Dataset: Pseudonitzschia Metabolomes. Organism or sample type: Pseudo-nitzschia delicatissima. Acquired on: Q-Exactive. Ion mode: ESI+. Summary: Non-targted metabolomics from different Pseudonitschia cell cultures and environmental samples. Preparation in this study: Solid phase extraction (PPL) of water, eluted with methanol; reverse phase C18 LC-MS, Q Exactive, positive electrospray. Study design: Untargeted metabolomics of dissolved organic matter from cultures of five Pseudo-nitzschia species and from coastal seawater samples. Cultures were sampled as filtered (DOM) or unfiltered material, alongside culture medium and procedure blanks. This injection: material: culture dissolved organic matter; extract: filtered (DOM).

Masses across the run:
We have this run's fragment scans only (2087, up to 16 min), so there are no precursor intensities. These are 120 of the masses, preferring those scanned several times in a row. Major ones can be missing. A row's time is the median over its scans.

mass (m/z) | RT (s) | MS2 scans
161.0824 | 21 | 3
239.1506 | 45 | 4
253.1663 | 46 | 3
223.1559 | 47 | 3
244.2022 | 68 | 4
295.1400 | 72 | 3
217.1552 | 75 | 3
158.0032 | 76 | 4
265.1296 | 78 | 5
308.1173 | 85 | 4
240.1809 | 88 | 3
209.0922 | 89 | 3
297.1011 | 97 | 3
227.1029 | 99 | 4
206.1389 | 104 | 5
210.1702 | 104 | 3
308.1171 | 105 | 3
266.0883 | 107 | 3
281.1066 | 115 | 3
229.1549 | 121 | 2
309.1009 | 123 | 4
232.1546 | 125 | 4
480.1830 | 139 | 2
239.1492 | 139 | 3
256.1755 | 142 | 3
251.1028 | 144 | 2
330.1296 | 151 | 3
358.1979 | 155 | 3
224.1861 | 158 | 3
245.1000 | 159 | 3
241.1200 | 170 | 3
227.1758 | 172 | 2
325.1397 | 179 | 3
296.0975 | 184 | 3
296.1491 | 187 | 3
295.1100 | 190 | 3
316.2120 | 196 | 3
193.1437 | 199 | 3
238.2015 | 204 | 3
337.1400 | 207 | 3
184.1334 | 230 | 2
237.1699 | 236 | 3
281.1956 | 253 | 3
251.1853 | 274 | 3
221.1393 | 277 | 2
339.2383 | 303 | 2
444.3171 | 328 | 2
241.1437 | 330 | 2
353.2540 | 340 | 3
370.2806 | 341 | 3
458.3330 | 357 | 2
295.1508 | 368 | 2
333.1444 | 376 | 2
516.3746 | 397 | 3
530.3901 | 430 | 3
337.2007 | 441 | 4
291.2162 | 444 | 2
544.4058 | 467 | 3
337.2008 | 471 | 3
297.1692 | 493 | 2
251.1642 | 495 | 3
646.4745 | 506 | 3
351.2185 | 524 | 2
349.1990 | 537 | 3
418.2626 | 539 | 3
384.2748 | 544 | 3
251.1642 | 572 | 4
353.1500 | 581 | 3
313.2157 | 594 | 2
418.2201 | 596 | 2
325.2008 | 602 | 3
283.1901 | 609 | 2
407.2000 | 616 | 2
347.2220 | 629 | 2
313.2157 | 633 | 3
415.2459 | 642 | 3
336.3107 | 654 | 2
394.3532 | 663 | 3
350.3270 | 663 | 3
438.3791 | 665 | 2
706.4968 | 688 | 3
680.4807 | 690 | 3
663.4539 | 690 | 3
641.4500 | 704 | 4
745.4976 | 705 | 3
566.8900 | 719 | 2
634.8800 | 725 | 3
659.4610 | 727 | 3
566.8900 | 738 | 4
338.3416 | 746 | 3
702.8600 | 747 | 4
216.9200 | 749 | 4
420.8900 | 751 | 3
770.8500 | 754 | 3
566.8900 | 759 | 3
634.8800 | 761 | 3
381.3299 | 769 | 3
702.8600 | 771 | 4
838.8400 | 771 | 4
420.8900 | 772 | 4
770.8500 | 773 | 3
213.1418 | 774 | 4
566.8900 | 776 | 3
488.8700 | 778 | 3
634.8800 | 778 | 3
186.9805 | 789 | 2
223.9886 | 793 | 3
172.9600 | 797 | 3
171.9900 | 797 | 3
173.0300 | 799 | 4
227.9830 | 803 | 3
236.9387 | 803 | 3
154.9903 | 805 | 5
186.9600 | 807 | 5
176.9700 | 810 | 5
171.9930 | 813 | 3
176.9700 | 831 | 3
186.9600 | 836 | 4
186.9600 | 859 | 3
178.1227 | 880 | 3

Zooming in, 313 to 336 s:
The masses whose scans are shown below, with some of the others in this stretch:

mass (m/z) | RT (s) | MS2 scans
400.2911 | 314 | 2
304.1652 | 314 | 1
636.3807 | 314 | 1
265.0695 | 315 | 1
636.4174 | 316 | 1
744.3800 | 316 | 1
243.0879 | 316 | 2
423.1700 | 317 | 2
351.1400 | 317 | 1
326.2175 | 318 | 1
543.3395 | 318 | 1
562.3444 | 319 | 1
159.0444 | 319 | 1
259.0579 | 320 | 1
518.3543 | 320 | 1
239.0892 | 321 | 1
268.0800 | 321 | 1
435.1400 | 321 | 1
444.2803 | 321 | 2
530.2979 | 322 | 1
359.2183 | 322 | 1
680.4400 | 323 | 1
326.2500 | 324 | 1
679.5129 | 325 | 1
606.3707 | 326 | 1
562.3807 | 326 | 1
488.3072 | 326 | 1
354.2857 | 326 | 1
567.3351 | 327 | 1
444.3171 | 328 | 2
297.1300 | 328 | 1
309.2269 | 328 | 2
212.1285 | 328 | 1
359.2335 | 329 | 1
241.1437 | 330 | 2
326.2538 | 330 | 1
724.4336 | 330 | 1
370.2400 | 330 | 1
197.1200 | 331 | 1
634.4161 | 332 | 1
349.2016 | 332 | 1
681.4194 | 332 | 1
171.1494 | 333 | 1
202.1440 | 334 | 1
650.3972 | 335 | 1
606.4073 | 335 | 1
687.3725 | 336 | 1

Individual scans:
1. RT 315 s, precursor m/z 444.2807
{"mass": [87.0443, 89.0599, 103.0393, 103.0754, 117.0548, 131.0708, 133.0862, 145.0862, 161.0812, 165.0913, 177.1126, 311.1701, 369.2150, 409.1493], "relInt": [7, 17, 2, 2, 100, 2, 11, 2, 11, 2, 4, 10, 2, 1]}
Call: C19H42NO10+; most likely C19H38O10 as [M+NH4]+. No structure assigned. Estimated probability 0.93. Class: Carboxylic acids and derivatives.
Peaks: 87.0443: C4H7O2+; 89.0599: C4H9O2+; 117.0548: C5H9O3+; 133.0862: C6H13O3+; 161.0812: C7H13O4+; 177.1126: C8H17O4+; 311.1701: C13H27O8+

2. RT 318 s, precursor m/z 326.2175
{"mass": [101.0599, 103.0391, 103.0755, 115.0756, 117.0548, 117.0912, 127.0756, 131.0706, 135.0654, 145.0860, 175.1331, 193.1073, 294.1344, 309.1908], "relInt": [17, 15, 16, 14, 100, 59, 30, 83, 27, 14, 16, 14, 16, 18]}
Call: C14H32NO7+; most likely C14H28O7 as [M+NH4]+. No structure assigned. Estimated probability 0.92.
Peaks: 101.0599: C5H9O2+; 103.0391: C4H7O3+; 103.0755: C5H11O2+; 115.0756: C6H11O2+; 117.0548: C5H9O3+; 117.0912: C6H13O2+; 127.0756: C7H11O2+; 131.0706: C6H11O3+; 135.0654: C5H11O4+; 145.0860: C7H13O3+; 175.1331: C9H19O3+; 193.1073: C8H17O5+; 309.1908: C14H29O7+ (loss of NH3)

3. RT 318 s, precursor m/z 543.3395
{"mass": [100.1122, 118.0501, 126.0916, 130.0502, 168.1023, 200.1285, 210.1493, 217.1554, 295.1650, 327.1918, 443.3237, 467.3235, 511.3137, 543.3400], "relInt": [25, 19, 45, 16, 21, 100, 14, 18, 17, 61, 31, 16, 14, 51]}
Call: C26H47N4O8+; most likely C26H46N4O8 as [M+H]+. No structure assigned. Estimated probability 0.99.
Peaks: 100.1122: C6H14N+; 118.0501: C4H8NO3+; 126.0916: C7H12NO+; 130.0502: C5H8NO3+; 168.1023: C9H14NO2+; 200.1285: C10H18NO3+; 210.1493: C12H20NO2+; 217.1554: C10H21N2O3+; 295.1650: C15H23N2O4+; 327.1918: C16H27N2O5+; 443.3237: C22H43N4O5+; 467.3235: C24H43N4O5+ (loss of C2H4O3); 511.3137: C25H43N4O7+ (loss of CH4O); 543.3400: precursor
Candidates for C26H46N4O8 [M+H]+, with the chance of each: 0.16 COC(=O)CC(=O)NCCCCCCNC(=O)CCCCC(=O)NCCCCCCNC(=O)CC(=O)OC (in silico); 0.84 something else

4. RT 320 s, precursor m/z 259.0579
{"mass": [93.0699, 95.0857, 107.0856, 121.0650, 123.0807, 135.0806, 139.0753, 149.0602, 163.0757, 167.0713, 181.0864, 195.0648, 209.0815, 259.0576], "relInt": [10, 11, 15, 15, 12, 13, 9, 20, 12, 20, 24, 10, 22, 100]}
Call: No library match. No formula scored well. Low-mass fragments fit 135.0806 C9H11O+, 123.0807 C8H11O+, 121.0650 C8H9O+, 107.0856 C8H11+, 93.0699 C7H9+.

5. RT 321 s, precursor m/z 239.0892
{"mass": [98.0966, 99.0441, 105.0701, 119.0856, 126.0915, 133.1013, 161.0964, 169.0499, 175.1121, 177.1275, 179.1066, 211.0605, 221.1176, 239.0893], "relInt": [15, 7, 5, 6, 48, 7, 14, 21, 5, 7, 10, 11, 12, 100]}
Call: Ion formula C10H16NaO5+; adduct and structure open. Another ion of the same compound would help confirm this.

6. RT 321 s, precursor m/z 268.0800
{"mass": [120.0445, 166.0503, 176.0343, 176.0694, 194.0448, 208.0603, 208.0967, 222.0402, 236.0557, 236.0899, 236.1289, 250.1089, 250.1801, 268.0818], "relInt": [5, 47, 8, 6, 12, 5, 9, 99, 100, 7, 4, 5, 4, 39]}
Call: C12H14NO6+; most likely C12H13NO6 as [M+H]+. No structure assigned. Estimated probability 0.72.
Peaks: 120.0445: C7H6NO+; 166.0503: C8H8NO3+; 176.0343: C9H6NO3+ (loss of C3H8O3); 194.0448: C9H8NO4+ (loss of C3H6O2); 208.0603: C10H10NO4+ (loss of C2H4O2); 222.0402: C10H8NO5+ (loss of C2H6O); 236.0557: C11H10NO5+ (loss of CH4O); 268.0818: precursor

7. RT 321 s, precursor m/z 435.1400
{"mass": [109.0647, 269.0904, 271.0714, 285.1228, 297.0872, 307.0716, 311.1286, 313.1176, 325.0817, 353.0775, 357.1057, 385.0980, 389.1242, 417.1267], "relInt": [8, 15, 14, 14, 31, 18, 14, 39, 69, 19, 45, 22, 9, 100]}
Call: Ion formula probably C20H23N2O9+. Estimated probability 0.51.
Peaks: 109.0647: C7H9O+; 269.0904: C12H15NO6+•; 271.0714: C14H11N2O4+; 285.1228: C16H17N2O3+; 297.0872: C16H13N2O4+; 307.0716: C17H11N2O4+; 311.1286: C19H19O4+; 313.1176: C17H17N2O4+; 325.0817: C17H13N2O5+; 353.0775: C18H13N2O6+; 357.1057: C15H19NO9+•

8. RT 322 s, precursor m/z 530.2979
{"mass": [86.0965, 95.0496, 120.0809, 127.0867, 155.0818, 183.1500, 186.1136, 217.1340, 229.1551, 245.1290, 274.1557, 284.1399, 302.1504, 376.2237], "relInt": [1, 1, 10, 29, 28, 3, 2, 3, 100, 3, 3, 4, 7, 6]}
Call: C27H40N5O6+; most likely C27H39N5O6 as [M+H]+. No structure assigned. Estimated probability 0.97. Class: Polypeptides.
Peaks: 120.0809: C8H10N+; 127.0867: C6H11N2O+; 155.0818: C7H11N2O2+; 229.1551: C11H21N2O3+; 284.1399: C16H18N3O2+; 302.1504: C16H20N3O3+; 376.2237: C20H30N3O4+
Candidates for C27H39N5O6 [M+H]+, with the chance of each: 0.49 CCC(C)C(NC(=O)C1CCCN1C(=O)C(Cc1ccccc1)NC(=O)C1CCCN1C(=O)CN)C(=O)O; 0.21 CC(C)CC(NC(=O)C1CCCN1C(=O)C(Cc1ccccc1)NC(=O)C1CCCN1C(=O)CN)C(=O)O; 0.30 something else

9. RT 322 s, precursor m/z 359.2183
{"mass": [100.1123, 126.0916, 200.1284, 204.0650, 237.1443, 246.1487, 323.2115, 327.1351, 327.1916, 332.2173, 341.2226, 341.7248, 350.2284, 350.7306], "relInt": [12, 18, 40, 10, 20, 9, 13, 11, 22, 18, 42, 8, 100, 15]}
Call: Ion formula C17H31N2O6+; adduct and structure open. A better scan would help confirm this.

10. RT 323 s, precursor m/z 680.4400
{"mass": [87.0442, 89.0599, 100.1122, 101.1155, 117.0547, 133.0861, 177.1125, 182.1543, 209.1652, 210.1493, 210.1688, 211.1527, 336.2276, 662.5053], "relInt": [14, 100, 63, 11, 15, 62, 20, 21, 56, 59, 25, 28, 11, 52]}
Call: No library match. No formula scored well. Low-mass fragments fit 133.0861 C6H13O3+, 117.0547 C5H9O3+, 100.1122 C6H14N+, 89.0599 C4H9O2+, 87.0442 C4H7O2+. Commonly read as 133.0861 (polyethylene glycol unit), 89.0599 (polyethylene glycol unit), though other structures fit.

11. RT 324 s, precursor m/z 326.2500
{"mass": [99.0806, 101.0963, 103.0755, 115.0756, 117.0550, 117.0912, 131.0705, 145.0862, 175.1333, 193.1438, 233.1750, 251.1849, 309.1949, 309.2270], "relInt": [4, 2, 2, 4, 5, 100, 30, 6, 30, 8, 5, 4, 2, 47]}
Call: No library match. No formula scored well. Low-mass fragments fit 117.0912 C6H13O2+.

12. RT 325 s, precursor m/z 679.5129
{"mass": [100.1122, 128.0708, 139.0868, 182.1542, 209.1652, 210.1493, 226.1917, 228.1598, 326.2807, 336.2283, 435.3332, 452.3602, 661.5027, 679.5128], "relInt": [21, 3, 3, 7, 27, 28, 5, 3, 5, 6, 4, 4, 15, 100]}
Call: [M+H]+ of C36H66N6O6; a weak lead is O=C1CCCCC(=O)NCCCCCCNC(=O)CCCCC(=O)NCCCCCCNC(=O)CCCCC(=O)NCCCCCCN1 or something close to it. Estimated probability 0.51. Class: Lactams.
Peaks: 100.1122: C6H14N+; 128.0708: C6H10NO2+; 139.0868: C7H11N2O+; 182.1542: C11H20NO+; 209.1652: C12H21N2O+; 210.1493: C12H20NO2+; 226.1917: C12H24N3O+; 228.1598: C12H22NO3+; 326.2807: C18H36N3O2+; 336.2283: C18H30N3O3+; 435.3332: C24H43N4O3+; 452.3602: C24H46N5O3+; 661.5027: C36H65N6O5+ (loss of H2O); 679.5128: precursor
Candidates for C36H66N6O6 [M+H]+, with the chance of each: 0.35 O=C1CCCCC(=O)NCCCCCCNC(=O)CCCCC(=O)NCCCCCCNC(=O)CCCCC(=O)NCCCCCCN1; 0.65 something else

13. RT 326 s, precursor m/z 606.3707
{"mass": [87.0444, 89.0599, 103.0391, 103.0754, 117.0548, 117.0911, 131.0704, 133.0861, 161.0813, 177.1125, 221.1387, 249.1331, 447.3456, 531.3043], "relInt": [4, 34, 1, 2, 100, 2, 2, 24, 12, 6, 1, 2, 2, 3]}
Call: Ion formula probably C26H56NO14+. Estimated probability 0.51.
Peaks: 87.0444: C4H7O2+; 89.0599: C4H9O2+; 117.0548: C5H9O3+; 133.0861: C6H13O3+; 161.0813: C7H13O4+; 177.1125: C8H17O4+

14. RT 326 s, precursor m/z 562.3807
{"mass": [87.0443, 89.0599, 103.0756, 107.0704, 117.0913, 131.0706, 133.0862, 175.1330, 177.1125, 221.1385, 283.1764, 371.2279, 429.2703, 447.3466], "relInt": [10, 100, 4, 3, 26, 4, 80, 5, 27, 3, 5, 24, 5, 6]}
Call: C25H56NO12+; most likely C25H52O12 as [M+NH4]+. No structure assigned. Estimated probability 0.94. Class: Organooxygen compounds.
Peaks: 87.0443: C4H7O2+; 89.0599: C4H9O2+; 103.0756: C5H11O2+; 117.0913: C6H13O2+; 133.0862: C6H13O3+; 175.1330: C9H19O3+; 177.1125: C8H17O4+; 283.1764: C12H27O7+; 371.2279: C16H35O9+; 429.2703: C19H41O10+
Candidates for C25H52O12 [M+NH4]+, with the chance of each: 0.06 CC(C)OCCOCCOCCOCCOCCOCCOCCOCCOCCOCCOCCO; 0.05 CCOCCOCCOCCOCCOCCOCCOCCOCCOCCOCCOCCOC; 0.04 CC(COCCOCCOCCOCCOCCO)OCC(C)OCC(C)OCCOCCOCCO (in silico); 0.85 something else

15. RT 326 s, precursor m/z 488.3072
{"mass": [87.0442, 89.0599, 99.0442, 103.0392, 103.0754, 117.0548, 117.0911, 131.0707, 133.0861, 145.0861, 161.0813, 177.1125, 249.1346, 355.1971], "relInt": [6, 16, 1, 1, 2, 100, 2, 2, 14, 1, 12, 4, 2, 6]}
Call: C21H46NO11+; most likely C21H42O11 as [M+NH4]+. No structure assigned. Estimated probability 0.98. Class: Carboxylic acids and derivatives.
Peaks: 87.0442: C4H7O2+; 89.0599: C4H9O2+; 117.0548: C5H9O3+; 133.0861: C6H13O3+; 161.0813: C7H13O4+; 355.1971: C15H31O9+
Candidates for C21H42O11 [M+NH4]+, with the chance of each: 0.40 CCOCCOCCOCCOCCOCCOCCOCCOCCOCC(=O)OC; 0.25 CCOC(=O)CCOCCOCCOCCOCCOCCOCCOCCOCCO; 0.35 something else

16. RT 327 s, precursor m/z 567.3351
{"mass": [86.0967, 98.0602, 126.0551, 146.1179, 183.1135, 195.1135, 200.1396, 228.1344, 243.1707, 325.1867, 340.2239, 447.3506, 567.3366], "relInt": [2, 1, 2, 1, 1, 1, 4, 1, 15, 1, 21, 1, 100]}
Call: Appears at about the same time as scan 14, and the two masses fit one molecule, C25H52O12, as [M+NH4]+ there and [M+Na]+ here. That would make the ion C25H52NaO12+.

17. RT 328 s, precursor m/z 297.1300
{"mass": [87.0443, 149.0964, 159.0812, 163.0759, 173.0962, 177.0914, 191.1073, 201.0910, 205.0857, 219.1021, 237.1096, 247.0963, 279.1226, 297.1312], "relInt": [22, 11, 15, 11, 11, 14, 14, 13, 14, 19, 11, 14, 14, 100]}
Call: Ion formula probably C13H22NaO6+. Another ion of the same compound would help confirm this. Estimated probability 0.81.
Peaks: 87.0443: C4H7O2+; 149.0964: C10H13O+; 159.0812: C11H11O+; 163.0759: C10H11O2+; 173.0962: C12H13O+; 177.0914: C11H13O2+; 191.1073: C12H15O2+; 201.0910: C13H13O2+; 205.0857: C12H13O3+; 219.1021: C13H15O3+; 237.1096: C11H18NaO4+ (loss of C2H4O2); 297.1312: precursor

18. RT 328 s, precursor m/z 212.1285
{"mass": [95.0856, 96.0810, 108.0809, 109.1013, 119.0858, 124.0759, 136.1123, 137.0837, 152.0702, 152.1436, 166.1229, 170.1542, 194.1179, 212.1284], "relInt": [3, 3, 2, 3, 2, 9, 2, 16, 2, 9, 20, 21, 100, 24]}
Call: Ion formula C11H18NO3+; adduct and structure open. Estimated probability 1.00.
Peaks: 124.0759: C7H10NO+ (loss of C4H8O2); 137.0837: C8H11NO+•; 166.1229: C10H16NO+ (loss of CH2O2); 194.1179: C11H16NO2+ (loss of H2O); 212.1284: precursor

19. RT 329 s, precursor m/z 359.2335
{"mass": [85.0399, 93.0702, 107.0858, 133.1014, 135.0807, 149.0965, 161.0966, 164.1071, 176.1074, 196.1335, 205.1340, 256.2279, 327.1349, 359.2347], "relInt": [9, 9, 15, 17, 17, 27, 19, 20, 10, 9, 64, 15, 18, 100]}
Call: C21H31N2O3+; most likely C21H30N2O3 as [M+H]+. No structure assigned. Estimated probability 0.79.
Peaks: 85.0399: C3H5N2O+; 93.0702: C7H9+; 107.0858: C8H11+; 133.1014: C10H13+; 135.0807: C9H11O+; 149.0965: C10H13O+; 161.0966: C11H13O+; 164.1071: C10H14NO+; 176.1074: C11H14NO+; 196.1335: C11H18NO2+; 205.1340: C12H17N2O+; 359.2347: precursor

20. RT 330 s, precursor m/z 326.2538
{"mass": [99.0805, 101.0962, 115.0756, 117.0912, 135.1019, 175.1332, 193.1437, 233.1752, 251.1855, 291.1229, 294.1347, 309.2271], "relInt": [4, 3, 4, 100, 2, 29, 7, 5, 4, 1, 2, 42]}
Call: [M+NH4]+ of C15H32O6; a weak lead is PPG (5), CC(O)COC(C)COC(C)COC(C)COC(C)CO or something close to it. Estimated probability 0.57. Class: Organooxygen compounds.
Peaks: 99.0805: C6H11O+; 115.0756: C6H11O2+; 117.0912: C6H13O2+; 175.1332: C9H19O3+; 193.1437: C9H21O4+; 233.1752: C12H25O4+; 251.1855: C12H27O5+ (loss of C3H9NO); 309.2271: C15H33O6+ (loss of NH3)
Candidates for C15H32O6 [M+NH4]+, with the chance of each: 0.33 PPG (5), CC(O)COC(C)COC(C)COC(C)COC(C)CO; 0.22 OCCCOCCCOCCCOCCCOCCCO; 0.06 CC(O)COCC(C)OCC(C)OCC(C)OCC(C)O (in silico); 0.04 CC(O)COC(C)COCC(C)OCC(C)OCC(C)O; 0.03 CC(O)COCC(C)OC(C)COCC(C)OC(C)CO; 0.32 something else

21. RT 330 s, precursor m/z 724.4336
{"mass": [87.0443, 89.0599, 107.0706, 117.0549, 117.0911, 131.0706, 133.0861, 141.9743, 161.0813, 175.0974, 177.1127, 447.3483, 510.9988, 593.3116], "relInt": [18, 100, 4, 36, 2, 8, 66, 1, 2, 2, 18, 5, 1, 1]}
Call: C31H66NO17+; most likely C31H62O17 as [M+NH4]+. No structure assigned. Estimated probability 0.94. Class: Carboxylic acids and derivatives.
Peaks: 87.0443: C4H7O2+; 89.0599: C4H9O2+; 107.0706: C4H11O3+; 117.0549: C5H9O3+; 131.0706: C6H11O3+; 133.0861: C6H13O3+; 177.1127: C8H17O4+
Candidates for C31H62O17 [M+NH4]+, with the chance of each: 0.44 COC(=O)COCCOCCOCCOCCOCCOCCOCCOCCOCCOCCOCCOCCOCCOCCO; 0.09 O=C(O)CCOCCOCCOCCOCCOCCOCCOCCOCCOCCOCCOCCOCCOCCOCCO; 0.47 something else

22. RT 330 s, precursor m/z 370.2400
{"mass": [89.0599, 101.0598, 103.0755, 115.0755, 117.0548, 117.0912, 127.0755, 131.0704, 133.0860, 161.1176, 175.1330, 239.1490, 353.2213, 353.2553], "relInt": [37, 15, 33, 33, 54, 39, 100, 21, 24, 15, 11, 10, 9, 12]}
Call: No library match. No formula scored well. Low-mass fragments fit 161.1176 C8H17O3+, 133.0860 C6H13O3+, 131.0704 C6H11O3+, 127.0755 C7H11O2+, 117.0912 C6H13O2+, 117.0548 C5H9O3+, 115.0755 C6H11O2+, 103.0755 C5H11O2+, 101.0598 C5H9O2+, 89.0599 C4H9O2+. Commonly read as 133.0860 (polyethylene glycol unit), 89.0599 (polyethylene glycol unit), though other structures fit.

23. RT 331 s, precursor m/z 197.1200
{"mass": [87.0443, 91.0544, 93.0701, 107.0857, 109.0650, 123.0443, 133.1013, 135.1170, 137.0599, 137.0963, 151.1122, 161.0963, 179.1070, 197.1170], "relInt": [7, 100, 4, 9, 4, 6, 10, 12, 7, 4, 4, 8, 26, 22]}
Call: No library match. No formula scored well.

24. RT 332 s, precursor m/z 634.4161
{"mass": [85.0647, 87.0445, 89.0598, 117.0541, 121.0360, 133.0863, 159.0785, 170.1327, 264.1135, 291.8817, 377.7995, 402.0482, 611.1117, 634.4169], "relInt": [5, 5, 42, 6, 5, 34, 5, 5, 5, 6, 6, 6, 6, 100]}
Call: C31H57N5NaO7+; most likely C31H57N5O7 as [M+Na]+. No structure assigned. Estimated probability 0.91. Class: Fatty Acyls. Another ion of the same compound would help confirm this.
Peaks: 85.0647: C5H9O+; 87.0445: C4H7O2+; 117.0541: C5H9O3+; 159.0785: C9H12NaO+; 264.1135: C16H14N3O+; 634.4169: precursor

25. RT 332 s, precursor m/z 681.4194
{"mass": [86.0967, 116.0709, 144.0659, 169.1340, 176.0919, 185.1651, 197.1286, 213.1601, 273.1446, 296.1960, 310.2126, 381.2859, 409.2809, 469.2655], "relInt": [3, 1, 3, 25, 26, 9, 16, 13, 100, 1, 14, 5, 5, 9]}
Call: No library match. Ranked ion formulas (unconfirmed): C33H57N6O9+, score 0.12. Low-mass fragments fit 169.1340 C9H17N2O+.

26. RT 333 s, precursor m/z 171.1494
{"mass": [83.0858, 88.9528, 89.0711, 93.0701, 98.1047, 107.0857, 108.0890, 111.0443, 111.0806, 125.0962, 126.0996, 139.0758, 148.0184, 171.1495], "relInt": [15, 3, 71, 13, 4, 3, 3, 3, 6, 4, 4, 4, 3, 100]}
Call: C9H19N2O+; most likely C9H18N2O as [M+H]+. No structure assigned. Estimated probability 0.86.
Peaks: 83.0858: C6H11+ (loss of C3H8N2O); 89.0711: C3H9N2O+ (loss of C6H10); 93.0701: C7H9+; 107.0857: C8H11+; 111.0806: C7H11O+ (loss of C2H8N2); 125.0962: C8H13O+ (loss of CH6N2); 171.1495: precursor
Candidates for C9H18N2O [M+H]+, with the chance of each: 0.07 2-amino-N-cyclohexylpropanamide, CC(N)C(=O)NC1CCCCC1; 0.04 2-(methylamino)-N-(1-methylcyclopentyl)acetamide, CNCC(=O)NC1(C)CCCC1; 0.04 1-Cyclohexyl-3-ethylurea, CCNC(=O)NC1CCCCC1; 0.85 something else

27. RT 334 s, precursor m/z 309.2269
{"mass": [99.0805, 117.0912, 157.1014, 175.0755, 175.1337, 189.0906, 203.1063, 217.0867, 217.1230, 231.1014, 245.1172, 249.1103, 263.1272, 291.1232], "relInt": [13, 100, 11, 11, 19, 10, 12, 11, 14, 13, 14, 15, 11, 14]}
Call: Elutes with scan 20, and together they fit one molecule, C15H32O6, as [M+NH4]+ there and [M+H]+ here. So this ion is probably C15H33O6+.
Peaks: 99.0805: C6H11O+; 117.0912: C6H13O2+; 157.1014: C12H13+; 175.1337: C9H19O3+
Candidates for C15H32O6 [M+H]+, with the chance of each: 0.21 PPG (5), CC(O)COC(C)COC(C)COC(C)COC(C)CO; 0.05 CC(O)COC(C)COCC(C)OCC(C)OCC(C)O; 0.05 CC(O)COCC(C)OC(C)COCC(C)OC(C)CO; 0.69 something else

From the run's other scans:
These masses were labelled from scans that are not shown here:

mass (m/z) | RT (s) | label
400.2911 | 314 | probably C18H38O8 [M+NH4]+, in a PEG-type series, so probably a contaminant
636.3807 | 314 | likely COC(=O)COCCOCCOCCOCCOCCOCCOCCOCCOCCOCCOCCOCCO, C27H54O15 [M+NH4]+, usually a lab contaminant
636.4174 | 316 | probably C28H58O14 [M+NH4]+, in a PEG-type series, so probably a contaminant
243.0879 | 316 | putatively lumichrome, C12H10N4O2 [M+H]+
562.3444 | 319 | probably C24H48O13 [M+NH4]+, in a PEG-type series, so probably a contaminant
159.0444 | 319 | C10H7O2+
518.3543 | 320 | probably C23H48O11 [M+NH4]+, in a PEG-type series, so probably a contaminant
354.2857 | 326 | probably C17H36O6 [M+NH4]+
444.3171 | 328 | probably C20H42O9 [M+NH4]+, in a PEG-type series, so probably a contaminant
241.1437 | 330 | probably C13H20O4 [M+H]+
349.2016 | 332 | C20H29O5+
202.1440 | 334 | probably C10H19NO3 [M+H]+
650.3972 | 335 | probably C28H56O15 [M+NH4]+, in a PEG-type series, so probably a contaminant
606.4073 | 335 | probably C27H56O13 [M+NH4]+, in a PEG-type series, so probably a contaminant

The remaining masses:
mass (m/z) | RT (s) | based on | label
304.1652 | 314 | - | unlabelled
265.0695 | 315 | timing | probably [M+Na]+ of the molecule that gives 243.0879 (putatively lumichrome)
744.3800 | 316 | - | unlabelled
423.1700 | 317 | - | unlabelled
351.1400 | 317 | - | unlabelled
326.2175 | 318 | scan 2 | probably C14H28O7 [M+NH4]+
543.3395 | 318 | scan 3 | probably C26H46N4O8 [M+H]+
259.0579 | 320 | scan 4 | unlabelled
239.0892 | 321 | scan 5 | probably C10H16NaO5+
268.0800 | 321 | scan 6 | probably C12H13NO6 [M+H]+
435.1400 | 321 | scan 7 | tentatively C20H23N2O9+
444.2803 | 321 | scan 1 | probably C19H38O10 [M+NH4]+, in a PEG-type series, so probably a contaminant
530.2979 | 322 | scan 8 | probably C27H39N5O6 [M+H]+
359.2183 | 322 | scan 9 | probably C17H31N2O6+
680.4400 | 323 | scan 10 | unlabelled
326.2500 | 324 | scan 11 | unlabelled
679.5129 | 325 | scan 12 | tentatively O=C1CCCCC(=O)NCCCCCCNC(=O)CCCCC(=O)NCCCCCCNC(=O)CCCCC(=O)NCCCCCCN1 or an isomer, C36H66N6O6 [M+H]+, usually a lab contaminant
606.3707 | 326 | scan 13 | tentatively C26H56NO14+, in a PEG-type series, so probably a contaminant
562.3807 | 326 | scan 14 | probably C25H52O12 [M+NH4]+, in a PEG-type series, so probably a contaminant
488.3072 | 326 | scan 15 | probably C21H42O11 [M+NH4]+, in a PEG-type series, so probably a contaminant
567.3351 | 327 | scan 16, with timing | probably [M+Na]+ of the molecule that gives 562.3807 (C25H52O12), in a PEG-type series, so probably a contaminant
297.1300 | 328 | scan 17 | tentatively C13H22NaO6+
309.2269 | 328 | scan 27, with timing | probably [M+H]+ of the molecule that gives 326.2538 (tentatively PPG (5) or an isomer), usually a lab contaminant
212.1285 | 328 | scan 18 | C11H18NO3+
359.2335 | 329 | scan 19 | probably C21H30N2O3 [M+H]+
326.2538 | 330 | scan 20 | tentatively PPG (5) or an isomer, C15H32O6 [M+NH4]+, usually a lab contaminant
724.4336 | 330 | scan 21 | probably C31H62O17 [M+NH4]+
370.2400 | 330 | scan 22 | unlabelled
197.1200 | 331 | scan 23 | unlabelled
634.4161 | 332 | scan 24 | probably C31H57N5O7 [M+Na]+
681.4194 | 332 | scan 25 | unlabelled
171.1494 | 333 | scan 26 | probably C9H18N2O [M+H]+
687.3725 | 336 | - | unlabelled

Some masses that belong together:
- At 316 s, 2 masses probably come from one molecule, putatively lumichrome (C12H10N4O2): 243.0879 [M+H]+ and 265.0695 [M+Na]+.
- At 326 s, 2 masses probably come from one molecule, C25H52O12, in a PEG-type series, so probably a contaminant: 562.3807 [M+NH4]+ and 567.3351 [M+Na]+.
- At 330 s, 2 masses probably come from one molecule, tentatively PPG (5) or an isomer (C15H32O6), usually a lab contaminant: 326.2538 [M+NH4]+ and 309.2269 [M+H]+.